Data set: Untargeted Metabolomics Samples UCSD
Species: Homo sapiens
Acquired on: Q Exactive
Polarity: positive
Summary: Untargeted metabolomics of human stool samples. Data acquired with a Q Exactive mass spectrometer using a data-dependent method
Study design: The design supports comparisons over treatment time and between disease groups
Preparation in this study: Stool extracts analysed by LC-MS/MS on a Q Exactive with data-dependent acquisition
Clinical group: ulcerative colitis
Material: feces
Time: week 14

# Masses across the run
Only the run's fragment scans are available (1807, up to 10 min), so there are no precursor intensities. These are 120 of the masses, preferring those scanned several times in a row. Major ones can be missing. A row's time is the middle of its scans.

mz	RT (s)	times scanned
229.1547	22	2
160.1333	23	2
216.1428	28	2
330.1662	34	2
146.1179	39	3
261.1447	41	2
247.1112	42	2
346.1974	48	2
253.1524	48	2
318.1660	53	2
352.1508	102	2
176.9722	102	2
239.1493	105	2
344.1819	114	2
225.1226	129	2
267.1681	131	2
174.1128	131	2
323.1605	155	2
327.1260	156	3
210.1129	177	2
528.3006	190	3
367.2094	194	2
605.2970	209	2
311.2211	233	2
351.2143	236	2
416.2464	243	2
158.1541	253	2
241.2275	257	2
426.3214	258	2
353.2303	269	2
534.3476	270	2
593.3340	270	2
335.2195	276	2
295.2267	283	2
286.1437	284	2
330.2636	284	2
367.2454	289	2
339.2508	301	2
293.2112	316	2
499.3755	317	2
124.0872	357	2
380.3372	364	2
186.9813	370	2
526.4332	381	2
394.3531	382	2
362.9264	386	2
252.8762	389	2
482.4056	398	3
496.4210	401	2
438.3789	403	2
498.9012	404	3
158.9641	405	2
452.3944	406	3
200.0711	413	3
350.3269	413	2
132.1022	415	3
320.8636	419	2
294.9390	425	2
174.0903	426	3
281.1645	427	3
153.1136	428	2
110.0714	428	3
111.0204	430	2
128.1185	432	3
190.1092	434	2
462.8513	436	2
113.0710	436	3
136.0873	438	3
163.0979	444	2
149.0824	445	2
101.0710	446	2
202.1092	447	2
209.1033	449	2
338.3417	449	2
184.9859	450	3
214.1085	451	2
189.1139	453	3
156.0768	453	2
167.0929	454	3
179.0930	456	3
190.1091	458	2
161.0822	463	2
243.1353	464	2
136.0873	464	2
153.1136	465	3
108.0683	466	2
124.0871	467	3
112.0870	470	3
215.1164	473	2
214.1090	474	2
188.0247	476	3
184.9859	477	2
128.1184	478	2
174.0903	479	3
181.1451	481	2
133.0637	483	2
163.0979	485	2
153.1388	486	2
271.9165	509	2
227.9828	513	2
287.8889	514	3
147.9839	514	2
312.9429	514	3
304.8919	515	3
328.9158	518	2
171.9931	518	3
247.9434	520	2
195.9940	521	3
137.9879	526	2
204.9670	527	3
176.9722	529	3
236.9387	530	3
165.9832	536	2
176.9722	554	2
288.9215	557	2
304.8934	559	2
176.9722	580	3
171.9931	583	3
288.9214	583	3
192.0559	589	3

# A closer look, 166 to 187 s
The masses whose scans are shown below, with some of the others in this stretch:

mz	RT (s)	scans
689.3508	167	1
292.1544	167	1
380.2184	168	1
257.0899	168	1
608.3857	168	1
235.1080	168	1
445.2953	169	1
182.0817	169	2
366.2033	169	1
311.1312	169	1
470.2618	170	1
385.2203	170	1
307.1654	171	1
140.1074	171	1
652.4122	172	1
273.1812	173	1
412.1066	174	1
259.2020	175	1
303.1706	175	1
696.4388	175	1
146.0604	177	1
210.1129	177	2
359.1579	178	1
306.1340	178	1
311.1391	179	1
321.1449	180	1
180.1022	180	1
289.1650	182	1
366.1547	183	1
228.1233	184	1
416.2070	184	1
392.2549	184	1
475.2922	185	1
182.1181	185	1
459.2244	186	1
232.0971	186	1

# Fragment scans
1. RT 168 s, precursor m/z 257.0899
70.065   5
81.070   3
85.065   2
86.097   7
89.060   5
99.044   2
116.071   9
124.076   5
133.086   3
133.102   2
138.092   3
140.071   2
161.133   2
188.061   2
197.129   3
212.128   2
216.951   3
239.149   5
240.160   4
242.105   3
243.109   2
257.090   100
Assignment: Composition C12H14N2NaO3+; not identified further. This ion alone may not settle the call.

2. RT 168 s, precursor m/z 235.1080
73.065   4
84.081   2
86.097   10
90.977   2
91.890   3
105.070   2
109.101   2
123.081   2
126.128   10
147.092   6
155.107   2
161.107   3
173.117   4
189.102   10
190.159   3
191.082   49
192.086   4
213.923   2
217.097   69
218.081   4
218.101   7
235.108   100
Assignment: [M+H]+ of C12H14N2O3; best candidate, uncertain: 4-(2-hydroxyethyl)-6,7-dimethyl-1H-quinoxaline-2,3-dione, Cc1cc2[nH]c(=O)c(=O)n(CCO)c2cc1C.
Annotated peaks: 73.065 C4H9O+ (C8H6N2O2 lost); 147.092 C9H11N2+ (C3H4O3 lost); 161.107 C10H13N2+ (C2H2O3 lost); 189.102 C11H13N2O+ (CH2O2 lost); 191.082 C10H11N2O2+ (C2H4O lost); 217.097 C12H13N2O2+ (H2O lost); 218.081 C12H12NO3+ (NH3 lost); 235.108 precursor
Structure candidates for C12H14N2O3 [M+H]+, most likely first: 0.53 4-(2-hydroxyethyl)-6,7-dimethyl-1H-quinoxaline-2,3-dione, Cc1cc2[nH]c(=O)c(=O)n(CCO)c2cc1C; 0.47 something else

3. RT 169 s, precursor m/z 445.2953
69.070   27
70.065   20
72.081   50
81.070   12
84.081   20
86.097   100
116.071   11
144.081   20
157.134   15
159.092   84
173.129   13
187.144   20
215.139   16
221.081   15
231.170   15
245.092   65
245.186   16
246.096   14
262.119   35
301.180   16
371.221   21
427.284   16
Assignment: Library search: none. No confident formula. Losses from the precursor: H2O to 427.284. Small ions: 173.129 C8H17N2O2+, 159.092 C10H11N2+, 157.134 C8H17N2O+, 144.081 C10H10N+, 116.071 C5H10NO2+, 86.097 C5H12N+, 84.081 C5H10N+, 81.070 C6H9+, 72.081 C4H10N+, 70.065 C4H8N+, 69.070 C5H9+.

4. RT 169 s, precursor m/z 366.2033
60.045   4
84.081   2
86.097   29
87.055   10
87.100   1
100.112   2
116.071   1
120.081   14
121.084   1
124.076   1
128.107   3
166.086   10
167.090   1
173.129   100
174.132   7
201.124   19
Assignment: Tentatively Ser-Leu-Phe, CC(C)CC(NC(=O)C(N)CO)C(=O)NC(Cc1ccccc1)C(=O)O or a related isomer (C18H27N3O5, [M+H]+). Class: Polypeptides.
Annotated peaks: 60.045 C2H6NO+; 86.097 C5H12N+; 87.055 C3H7N2O+; 120.081 C8H10N+; 166.086 C9H12NO2+; 173.129 C8H17N2O2+ (C10H11NO3 lost); 201.124 C9H17N2O3+ (C9H11NO2 lost)
Structure candidates for C18H27N3O5 [M+H]+, most likely first: 0.26 Ser-Leu-Phe, CC(C)CC(NC(=O)C(N)CO)C(=O)NC(Cc1ccccc1)C(=O)O; 0.07 Ser-Ile-Phe, CCC(C)C(NC(=O)C(N)CO)C(=O)NC(Cc1ccccc1)C(=O)O; 0.67 something else

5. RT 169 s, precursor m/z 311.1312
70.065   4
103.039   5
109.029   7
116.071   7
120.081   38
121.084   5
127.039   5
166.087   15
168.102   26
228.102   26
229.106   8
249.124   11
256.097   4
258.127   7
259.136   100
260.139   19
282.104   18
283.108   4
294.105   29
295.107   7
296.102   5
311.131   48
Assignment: [M+H]+ of C19H19ClN2; best candidate, uncertain: Desloratadine, Clc1ccc2c(c1)CCc1cccnc1C2=C1CCNCC1. Class: Benzazepines.
Annotated peaks: 120.081 C8H10N+ (C11H10ClN lost); 259.136 C19H17N+•; 282.104 C18H17ClN+ (CH3N lost); 294.105 C19H17ClN+ (NH3 lost); 311.131 precursor
Structure candidates for C19H19ClN2 [M+H]+, most likely first: 0.56 Desloratadine, Clc1ccc2c(c1)CCc1cccnc1C2=C1CCNCC1; 0.09 Clc1ccc2c(c1)CCc1cccnc1C2C1=CCNCC1; 0.08 Clc1cccc2c1CCc1cccnc1C2=C1CCNCC1; 0.07 Clc1ccc2c(c1)C(=C1CCNCC1)c1ncccc1CC2; 0.04 Clc1ccc2c(c1)CCc1ccncc1C2=C1CCNCC1; 0.16 something else

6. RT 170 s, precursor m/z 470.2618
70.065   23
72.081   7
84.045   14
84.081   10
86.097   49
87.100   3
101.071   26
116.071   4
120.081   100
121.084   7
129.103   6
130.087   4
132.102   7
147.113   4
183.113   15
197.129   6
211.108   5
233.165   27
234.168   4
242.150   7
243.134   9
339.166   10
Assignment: Ion C21H36N5O7+, likely [M+H]+ of C21H35N5O7; structure open. Class: Polypeptides. This scan alone may not settle the call.
Annotated peaks: 70.065 C4H8N+; 72.081 C4H10N+; 84.045 C4H6NO+; 84.081 C5H10N+; 86.097 C5H12N+; 101.071 C4H9N2O+; 120.081 C8H10N+; 129.103 C6H13N2O+; 132.102 C6H14NO2+; 147.113 C6H15N2O2+; 183.113 C9H15N2O2+; 197.129 C10H17N2O2+; 211.108 C10H15N2O3+; 233.165 C14H21N2O+; 242.150 C11H20N3O3+; 243.134 C11H19N2O4+; 339.166 C15H23N4O5+ (C6H13NO2 lost)

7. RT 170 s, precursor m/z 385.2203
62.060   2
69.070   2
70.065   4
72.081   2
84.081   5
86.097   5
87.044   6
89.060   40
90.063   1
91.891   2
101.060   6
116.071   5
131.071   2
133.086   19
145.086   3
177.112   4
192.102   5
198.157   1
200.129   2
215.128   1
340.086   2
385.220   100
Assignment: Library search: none. No confident formula. Small ions: 145.086 C7H13O3+, 133.086 C6H13O3+, 116.071 C5H10NO2+, 101.060 C5H9O2+, 89.060 C4H9O2+, 87.044 C4H7O2+, 86.097 C5H12N+, 84.081 C5H10N+, 72.081 C4H10N+, 70.065 C4H8N+, 62.060 C2H8NO+.

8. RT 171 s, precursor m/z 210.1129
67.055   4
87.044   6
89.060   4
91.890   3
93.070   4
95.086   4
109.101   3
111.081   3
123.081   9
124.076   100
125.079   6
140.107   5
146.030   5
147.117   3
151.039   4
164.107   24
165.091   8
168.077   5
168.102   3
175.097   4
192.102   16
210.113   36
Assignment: Ion C11H16NO3+, likely [M+H]+ of C11H15NO3; structure open.
Annotated peaks: 87.044 C4H7O2+ (C7H9NO lost); 93.070 C7H9+ (C4H7NO3 lost); 95.086 C7H11+ (C4H5NO3 lost); 123.081 C8H11O+ (C3H5NO2 lost); 124.076 C7H10NO+ (C4H6O2 lost); 140.107 C8H14NO+ (C3H2O2 lost); 164.107 C10H14NO+ (CH2O2 lost); 165.091 C10H13O2+ (CH3NO lost); 192.102 C11H14NO2+ (H2O lost); 210.113 precursor

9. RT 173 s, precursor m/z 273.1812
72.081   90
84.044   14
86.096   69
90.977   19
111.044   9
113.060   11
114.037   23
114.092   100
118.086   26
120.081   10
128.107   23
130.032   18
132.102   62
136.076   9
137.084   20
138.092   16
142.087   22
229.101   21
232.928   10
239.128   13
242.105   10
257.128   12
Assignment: Ion C13H25N2O4+, likely [M+H]+ of C13H24N2O4; structure open. Class: Carboxylic acids and derivatives.
Annotated peaks: 72.081 C4H10N+; 84.044 C4H6NO+ (C9H19NO3 lost); 86.096 C5H12N+ (C8H13NO4 lost); 111.044 C6H7O2+ (C7H18N2O2 lost); 113.060 C6H9O2+ (C7H16N2O2 lost); 114.092 C6H12NO+ (C7H13NO3 lost); 118.086 C5H12NO2+ (C8H13NO2 lost); 120.081 C8H10N+; 128.107 C7H14NO+ (C6H11NO3 lost); 132.102 C6H14NO2+ (C7H11NO2 lost); 136.076 C8H10NO+; 137.084 C8H11NO+•; 138.092 C8H12NO+ (C5H13NO3 lost); 142.087 C7H12NO2+ (C6H13NO2 lost)
Structure candidates for C13H24N2O4 [M+H]+, most likely first: 0.19 CC(=O)NC(C(=O)NC(CC(C)C)C(=O)O)C(C)C; 0.81 something else

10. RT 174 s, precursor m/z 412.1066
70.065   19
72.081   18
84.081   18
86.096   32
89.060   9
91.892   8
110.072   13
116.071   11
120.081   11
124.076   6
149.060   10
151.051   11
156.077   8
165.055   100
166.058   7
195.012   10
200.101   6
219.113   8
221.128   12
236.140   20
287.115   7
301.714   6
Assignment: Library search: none. No confident formula. Small ions: 156.077 C6H10N3O2+, 124.076 C7H10NO+, 120.081 C8H10N+, 116.071 C5H10NO2+, 110.072 C5H8N3+, 89.060 C4H9O2+, 86.096 C5H12N+, 84.081 C5H10N+, 72.081 C4H10N+, 70.065 C4H8N+.

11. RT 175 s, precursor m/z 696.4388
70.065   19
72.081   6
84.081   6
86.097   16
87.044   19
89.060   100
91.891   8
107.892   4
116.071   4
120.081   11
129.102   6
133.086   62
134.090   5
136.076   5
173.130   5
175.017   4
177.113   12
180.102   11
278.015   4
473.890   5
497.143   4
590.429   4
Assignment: [M+NH4]+ of C30H62O16; best candidate, uncertain: HO-PEG15-OH, OCCOCCOCCOCCOCCOCCOCCOCCOCCOCCOCCOCCOCCOCCOCCO.
Annotated peaks: 87.044 C4H7O2+; 89.060 C4H9O2+; 133.086 C6H13O3+; 177.113 C8H17O4+; 180.102 C10H14NO2+; 278.015 C8H8NO10+
Structure candidates for C30H62O16 [M+NH4]+, most likely first: 0.68 HO-PEG15-OH, OCCOCCOCCOCCOCCOCCOCCOCCOCCOCCOCCOCCOCCOCCOCCO; 0.32 something else

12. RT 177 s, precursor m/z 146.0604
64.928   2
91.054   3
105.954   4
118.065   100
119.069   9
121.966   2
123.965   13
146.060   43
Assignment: Composition C9H8NO+; not identified further. Possibly formed in the source.
Annotated peaks: 118.065 C8H8N+ (CO lost); 146.060 precursor

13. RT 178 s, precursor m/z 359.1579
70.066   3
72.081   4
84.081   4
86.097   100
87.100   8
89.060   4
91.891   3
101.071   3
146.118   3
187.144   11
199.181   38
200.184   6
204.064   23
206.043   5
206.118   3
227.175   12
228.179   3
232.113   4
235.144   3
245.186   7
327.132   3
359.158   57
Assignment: Ion C17H24N2NaO5+, likely [M+Na]+ of C17H24N2O5; structure open.
Annotated peaks: 72.081 C4H10N+; 86.097 C5H12N+; 187.144 C9H19N2O2+ (C8H5NaO3 lost); 204.064 C9H11NNaO3+ (C8H13NO2 lost); 206.043 C8H9NNaO4+ (C9H15NO lost); 359.158 precursor

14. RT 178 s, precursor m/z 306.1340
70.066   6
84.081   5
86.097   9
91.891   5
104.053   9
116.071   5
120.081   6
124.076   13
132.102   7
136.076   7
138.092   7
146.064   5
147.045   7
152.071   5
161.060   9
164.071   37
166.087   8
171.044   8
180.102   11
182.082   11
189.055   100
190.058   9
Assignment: Ion C16H20NO5+, likely [M+H]+ of C16H19NO5; structure open.
Annotated peaks: 70.066 C4H8N+; 84.081 C5H10N+; 86.097 C5H12N+; 116.071 C5H10NO2+ (C11H10O3 lost); 120.081 C8H10N+ (C8H10O5 lost); 124.076 C7H10NO+ (C9H10O4 lost); 132.102 C6H14NO2+ (C10H6O3 lost); 136.076 C8H10NO+ (C8H10O4 lost); 138.092 C8H12NO+ (C8H8O4 lost); 147.045 C9H7O2+ (C7H13NO3 lost); 152.071 C8H10NO2+ (C8H10O3 lost); 161.060 C10H9O2+ (C6H11NO3 lost); 164.071 C9H10NO2+ (C7H10O3 lost); 166.087 C9H12NO2+ (C7H8O3 lost); 171.044 C11H7O2+ (C5H13NO3 lost); 180.102 C10H14NO2+ (C6H6O3 lost); 182.082 C9H12NO3+ (C7H8O2 lost); 189.055 C11H9O3+ (C5H11NO2 lost)
Structure candidates for C16H19NO5 [M+H]+, most likely first: 0.15 CC(C)C(NC(=O)C=CC=Cc1ccc(O)c(O)c1)C(=O)O (in silico); 0.06 CC(C)C(NC(=O)C=CC=Cc1cc(O)cc(O)c1)C(=O)O (in silico); 0.79 something else

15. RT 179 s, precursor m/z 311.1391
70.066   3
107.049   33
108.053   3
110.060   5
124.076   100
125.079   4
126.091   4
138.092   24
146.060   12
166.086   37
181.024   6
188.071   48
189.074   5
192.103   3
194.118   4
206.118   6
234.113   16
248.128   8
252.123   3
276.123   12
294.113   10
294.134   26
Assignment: Ion C18H19N2O3+, likely [M+H]+ of C18H18N2O3; structure open.
Annotated peaks: 107.049 C7H7O+; 110.060 C6H8NO+; 124.076 C7H10NO+ (C11H9NO2 lost); 138.092 C8H12NO+ (C10H7NO2 lost); 146.060 C9H8NO+ (C9H11NO2 lost); 166.086 C9H12NO2+ (C9H7NO lost); 188.071 C11H10NO2+ (C7H9NO lost); 206.118 C12H16NO2+ (C6H3NO lost); 234.113 C13H16NO3+ (C5H3N lost); 294.113 C18H16NO3+ (NH3 lost)

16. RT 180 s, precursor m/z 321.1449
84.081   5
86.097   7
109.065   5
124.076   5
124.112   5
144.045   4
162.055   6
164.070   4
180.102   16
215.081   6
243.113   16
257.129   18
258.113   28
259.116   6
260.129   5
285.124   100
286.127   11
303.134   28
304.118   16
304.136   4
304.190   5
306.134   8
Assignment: Ion C16H21N2O5+, likely [M+H]+ of C16H20N2O5; structure open.
Annotated peaks: 84.081 C5H10N+; 86.097 C5H12N+; 109.065 C7H9O+; 124.076 C7H10NO+ (C9H11NO4 lost); 124.112 C8H14N+ (C8H7NO5 lost); 162.055 C9H8NO2+ (C7H13NO3 lost); 180.102 C10H14NO2+ (C6H7NO3 lost); 215.081 C12H11N2O2+ (C4H10O3 lost); 243.113 C14H15N2O2+ (C2H6O3 lost); 257.129 C15H17N2O2+ (CH2O2 + H2O lost); 258.113 C15H16NO3+ (CH5NO2 lost); 260.129 C15H18NO3+ (CH3NO2 lost); 285.124 C16H17N2O3+ (2 H2O lost); 303.134 C16H19N2O4+ (H2O lost); 304.118 C16H18NO5+ (NH3 lost)

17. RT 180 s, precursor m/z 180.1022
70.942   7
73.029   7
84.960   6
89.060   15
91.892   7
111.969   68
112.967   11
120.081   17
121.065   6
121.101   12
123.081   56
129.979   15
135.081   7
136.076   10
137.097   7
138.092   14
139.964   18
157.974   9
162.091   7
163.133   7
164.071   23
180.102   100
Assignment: Composition C10H14NO2+; not identified further.
Annotated peaks: 73.029 C3H5O2+ (C7H9N lost); 120.081 C8H10N+ (C2H4O2 lost); 121.065 C8H9O+ (C2H5NO lost); 121.101 C9H13+ (CHNO2 lost); 123.081 C8H11O+ (C2H3NO lost); 135.081 C9H11O+ (CH3NO lost); 136.076 C8H10NO+ (C2H4O lost); 137.097 C9H13O+ (HNCO lost); 138.092 C8H12NO+ (C2H2O lost); 162.091 C10H12NO+ (H2O lost); 164.071 C9H10NO2+ (CH4 lost); 180.102 precursor

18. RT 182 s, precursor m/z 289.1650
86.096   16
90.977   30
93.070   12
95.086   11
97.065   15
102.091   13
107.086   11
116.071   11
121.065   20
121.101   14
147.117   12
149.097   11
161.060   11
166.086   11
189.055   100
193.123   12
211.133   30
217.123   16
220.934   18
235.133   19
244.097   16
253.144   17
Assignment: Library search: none. No confident formula. Losses from the precursor: 2 H2O to 253.144, 3 H2O to 235.133. Small ions: 121.101 C9H13+, 116.071 C5H10NO2+, 107.086 C8H11+, 102.091 C5H12NO+, 97.065 C6H9O+, 95.086 C7H11+, 93.070 C7H9+, 86.096 C5H12N+.

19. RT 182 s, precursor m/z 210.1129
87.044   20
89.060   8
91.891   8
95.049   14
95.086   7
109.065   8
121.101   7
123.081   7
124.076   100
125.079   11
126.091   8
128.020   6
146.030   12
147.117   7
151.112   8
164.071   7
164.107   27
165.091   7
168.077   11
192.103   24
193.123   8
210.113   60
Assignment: Composition C11H16NO3+; not identified further.
Annotated peaks: 87.044 C4H7O2+ (C7H9NO lost); 95.049 C6H7O+ (C5H9NO2 lost); 95.086 C7H11+ (C4H5NO3 lost); 109.065 C7H9O+ (C4H7NO2 lost); 121.101 C9H13+ (C2H3NO3 lost); 123.081 C8H11O+ (C3H5NO2 lost); 124.076 C7H10NO+ (C4H6O2 lost); 126.091 C7H12NO+ (C4H4O2 lost); 151.112 C10H15O+ (CHNO2 lost); 164.071 C9H10NO2+ (C2H6O lost); 164.107 C10H14NO+ (CH2O2 lost); 165.091 C10H13O2+ (CH3NO lost); 192.103 C11H14NO2+ (H2O lost); 210.113 precursor

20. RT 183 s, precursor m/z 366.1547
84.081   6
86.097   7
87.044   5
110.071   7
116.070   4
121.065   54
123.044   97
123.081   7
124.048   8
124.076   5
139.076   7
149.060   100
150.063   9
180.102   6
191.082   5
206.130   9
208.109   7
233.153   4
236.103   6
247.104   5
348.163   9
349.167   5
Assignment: Ion C18H24NO7+, likely [M+NH4]+ of C18H20O7; structure open.
Annotated peaks: 87.044 C4H7O2+; 121.065 C8H9O+; 123.044 C7H7O2+; 123.081 C8H11O+; 139.076 C8H11O2+; 149.060 C9H9O2+; 180.102 C10H14NO2+ (C8H10O5 lost); 233.153 C15H21O2+ (C3H3NO5 lost)

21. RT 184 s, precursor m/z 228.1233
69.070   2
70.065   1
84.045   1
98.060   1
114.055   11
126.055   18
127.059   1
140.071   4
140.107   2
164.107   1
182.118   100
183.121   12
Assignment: Ion C11H18NO4+, likely [M+H]+ of C11H17NO4; structure open. Class: Carboxylic acids and derivatives.
Annotated peaks: 114.055 C5H8NO2+ (C6H10O2 lost); 126.055 C6H8NO2+ (C5H10O2 lost); 140.071 C7H10NO2+ (C4H8O2 lost); 182.118 C10H16NO2+ (CH2O2 lost)
Structure candidates for C11H17NO4 [M+H]+, most likely first: 0.15 2-(2,6-dioxopiperidin-1-yl)-4-methylpentanoic acid, CC(C)CC(C(=O)O)N1C(=O)CCCC1=O; 0.14 2-(2,6-dioxopiperidin-1-yl)-3-methylpentanoic acid, CCC(C)C(C(=O)O)N1C(=O)CCCC1=O; 0.08 2-(2,6-dioxopiperidin-1-yl)hexanoic acid, CCCCC(C(=O)O)N1C(=O)CCCC1=O; 0.63 something else

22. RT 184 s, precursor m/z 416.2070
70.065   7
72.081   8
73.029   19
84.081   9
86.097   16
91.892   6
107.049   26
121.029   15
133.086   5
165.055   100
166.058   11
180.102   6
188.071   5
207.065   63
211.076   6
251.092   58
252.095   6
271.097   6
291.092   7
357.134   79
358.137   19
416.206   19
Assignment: Ion formula probably C23H30NO6+.
Annotated peaks: 70.065 C4H8N+; 72.081 C4H10N+; 73.029 C3H5O2+; 84.081 C5H10N+; 86.097 C5H12N+; 107.049 C7H7O+; 121.029 C7H5O2+; 165.055 C9H9O3+; 180.102 C10H14NO2+; 188.071 C11H10NO2+; 207.065 C11H11O4+; 211.076 C14H11O2+; 251.092 C13H15O5+ (C10H15NO lost); 271.097 C16H15O4+ (C7H15NO2 lost); 357.134 C20H21O6+ (C3H9N lost); 416.206 precursor

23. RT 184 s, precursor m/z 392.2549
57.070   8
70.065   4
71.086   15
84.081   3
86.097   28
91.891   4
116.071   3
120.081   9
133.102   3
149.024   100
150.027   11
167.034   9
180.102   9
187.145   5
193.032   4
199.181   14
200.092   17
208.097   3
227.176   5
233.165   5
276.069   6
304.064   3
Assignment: Tentatively Leu-Leu-Phe, CC(C)CC(N)C(=O)NC(CC(C)C)C(=O)NC(Cc1ccccc1)C(=O)O or a related isomer (C21H33N3O4, [M+H]+). Class: Polypeptides. This scan alone may not settle the call.
Annotated peaks: 57.070 C4H9+; 70.065 C4H8N+; 71.086 C5H11+; 86.097 C5H12N+; 120.081 C8H10N+; 149.024 C8H5O3+; 167.034 C8H7O4+; 180.102 C10H14NO2+; 187.145 C9H19N2O2+; 199.181 C11H23N2O+ (C10H11NO3 lost); 200.092 C9H14NO4+ (C12H20N2 lost); 227.176 C12H23N2O2+ (C9H11NO2 lost); 233.165 C14H21N2O+ (C7H13NO3 lost)
Structure candidates for C21H33N3O4 [M+H]+, most likely first: 0.09 Leu-Leu-Phe, CC(C)CC(N)C(=O)NC(CC(C)C)C(=O)NC(Cc1ccccc1)C(=O)O; 0.03 Leu-Ile-Phe, CCC(C)C(NC(=O)C(N)CC(C)C)C(=O)NC(Cc1ccccc1)C(=O)O; 0.88 something else

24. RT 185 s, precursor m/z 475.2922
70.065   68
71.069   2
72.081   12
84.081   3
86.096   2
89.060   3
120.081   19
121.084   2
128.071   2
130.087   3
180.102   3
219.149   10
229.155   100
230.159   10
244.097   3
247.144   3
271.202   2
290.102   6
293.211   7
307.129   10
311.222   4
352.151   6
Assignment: Ion C25H39N4O5+, likely [M+H]+ of C25H38N4O5; structure open. Class: Polypeptides.
Annotated peaks: 70.065 C4H8N+; 72.081 C4H10N+; 120.081 C8H10N+; 219.149 C13H19N2O+; 229.155 C11H21N2O3+; 290.102 C15H16NO5+ (C10H23N3 lost); 293.211 C18H29O3+ (C7H10N4O2 lost); 307.129 C15H19N2O5+ (C10H20N2 lost); 311.222 C18H31O4+ (C7H8N4O lost)
Structure candidates for C25H38N4O5 [M+H]+, most likely first: 0.08 CCC(C)C(NC(=O)C1CCCN1C(=O)C(Cc1ccccc1)NC(=O)C(N)C(C)C)C(=O)O (in silico); 0.07 CC(C)CC(NC(=O)C1CCCN1C(=O)C(Cc1ccccc1)NC(=O)C(N)C(C)C)C(=O)O (in silico); 0.85 something else

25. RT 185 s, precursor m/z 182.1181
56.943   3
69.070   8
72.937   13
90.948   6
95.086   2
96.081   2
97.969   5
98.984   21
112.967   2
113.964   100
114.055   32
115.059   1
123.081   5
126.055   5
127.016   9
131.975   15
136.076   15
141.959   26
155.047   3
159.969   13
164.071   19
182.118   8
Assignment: Composition C10H16NO2+; not identified further. Possibly formed in the source. Some main peaks are unassigned, so the spectrum may be mixed.

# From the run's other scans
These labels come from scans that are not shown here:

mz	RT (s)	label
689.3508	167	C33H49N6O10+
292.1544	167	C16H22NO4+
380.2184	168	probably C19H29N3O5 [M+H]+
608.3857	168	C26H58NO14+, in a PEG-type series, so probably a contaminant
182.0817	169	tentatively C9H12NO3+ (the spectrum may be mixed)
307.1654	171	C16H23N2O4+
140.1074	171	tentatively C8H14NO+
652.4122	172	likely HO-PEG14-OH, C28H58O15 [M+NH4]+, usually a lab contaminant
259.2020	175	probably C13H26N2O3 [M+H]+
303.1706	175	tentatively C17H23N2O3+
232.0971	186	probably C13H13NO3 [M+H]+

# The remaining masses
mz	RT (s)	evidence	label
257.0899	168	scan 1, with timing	probably [M+Na]+ of the molecule that gives 235.1080 (C12H14N2O3)
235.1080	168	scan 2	tentatively 4-(2-hydroxyethyl)-6,7-dimethyl-1H-quinoxaline-2,3-dione, C12H14N2O3 [M+H]+
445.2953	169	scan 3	unknown
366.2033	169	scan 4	tentatively Ser-Leu-Phe or an isomer, C18H27N3O5 [M+H]+
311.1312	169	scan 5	tentatively Desloratadine, C19H19ClN2 [M+H]+
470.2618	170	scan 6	probably C21H35N5O7 [M+H]+
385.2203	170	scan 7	unknown
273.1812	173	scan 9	probably C13H24N2O4 [M+H]+
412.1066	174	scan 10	unknown
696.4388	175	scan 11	tentatively HO-PEG15-OH, C30H62O16 [M+NH4]+, usually a lab contaminant
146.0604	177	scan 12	C9H8NO+
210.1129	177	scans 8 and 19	probably C11H15NO3 [M+H]+
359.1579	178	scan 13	probably C17H24N2O5 [M+Na]+
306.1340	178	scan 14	probably C16H19NO5 [M+H]+
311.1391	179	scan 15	probably C18H18N2O3 [M+H]+
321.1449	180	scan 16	probably C16H20N2O5 [M+H]+
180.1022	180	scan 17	C10H14NO2+
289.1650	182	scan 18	unknown
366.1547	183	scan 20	probably C18H20O7 [M+NH4]+
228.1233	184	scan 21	probably C11H17NO4 [M+H]+
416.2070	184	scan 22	tentatively C23H30NO6+
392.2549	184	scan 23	tentatively Leu-Leu-Phe or an isomer, C21H33N3O4 [M+H]+
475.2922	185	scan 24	probably C25H38N4O5 [M+H]+
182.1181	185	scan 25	probably C10H16NO2+ (the spectrum may be mixed)
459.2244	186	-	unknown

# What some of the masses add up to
- At 168 s, 2 masses probably come from one molecule, tentatively 4-(2-hydroxyethyl)-6,7-dimethyl-1H-quinoxaline-2,3-dione (C12H14N2O3): 235.1080 [M+H]+ and 257.0899 [M+Na]+.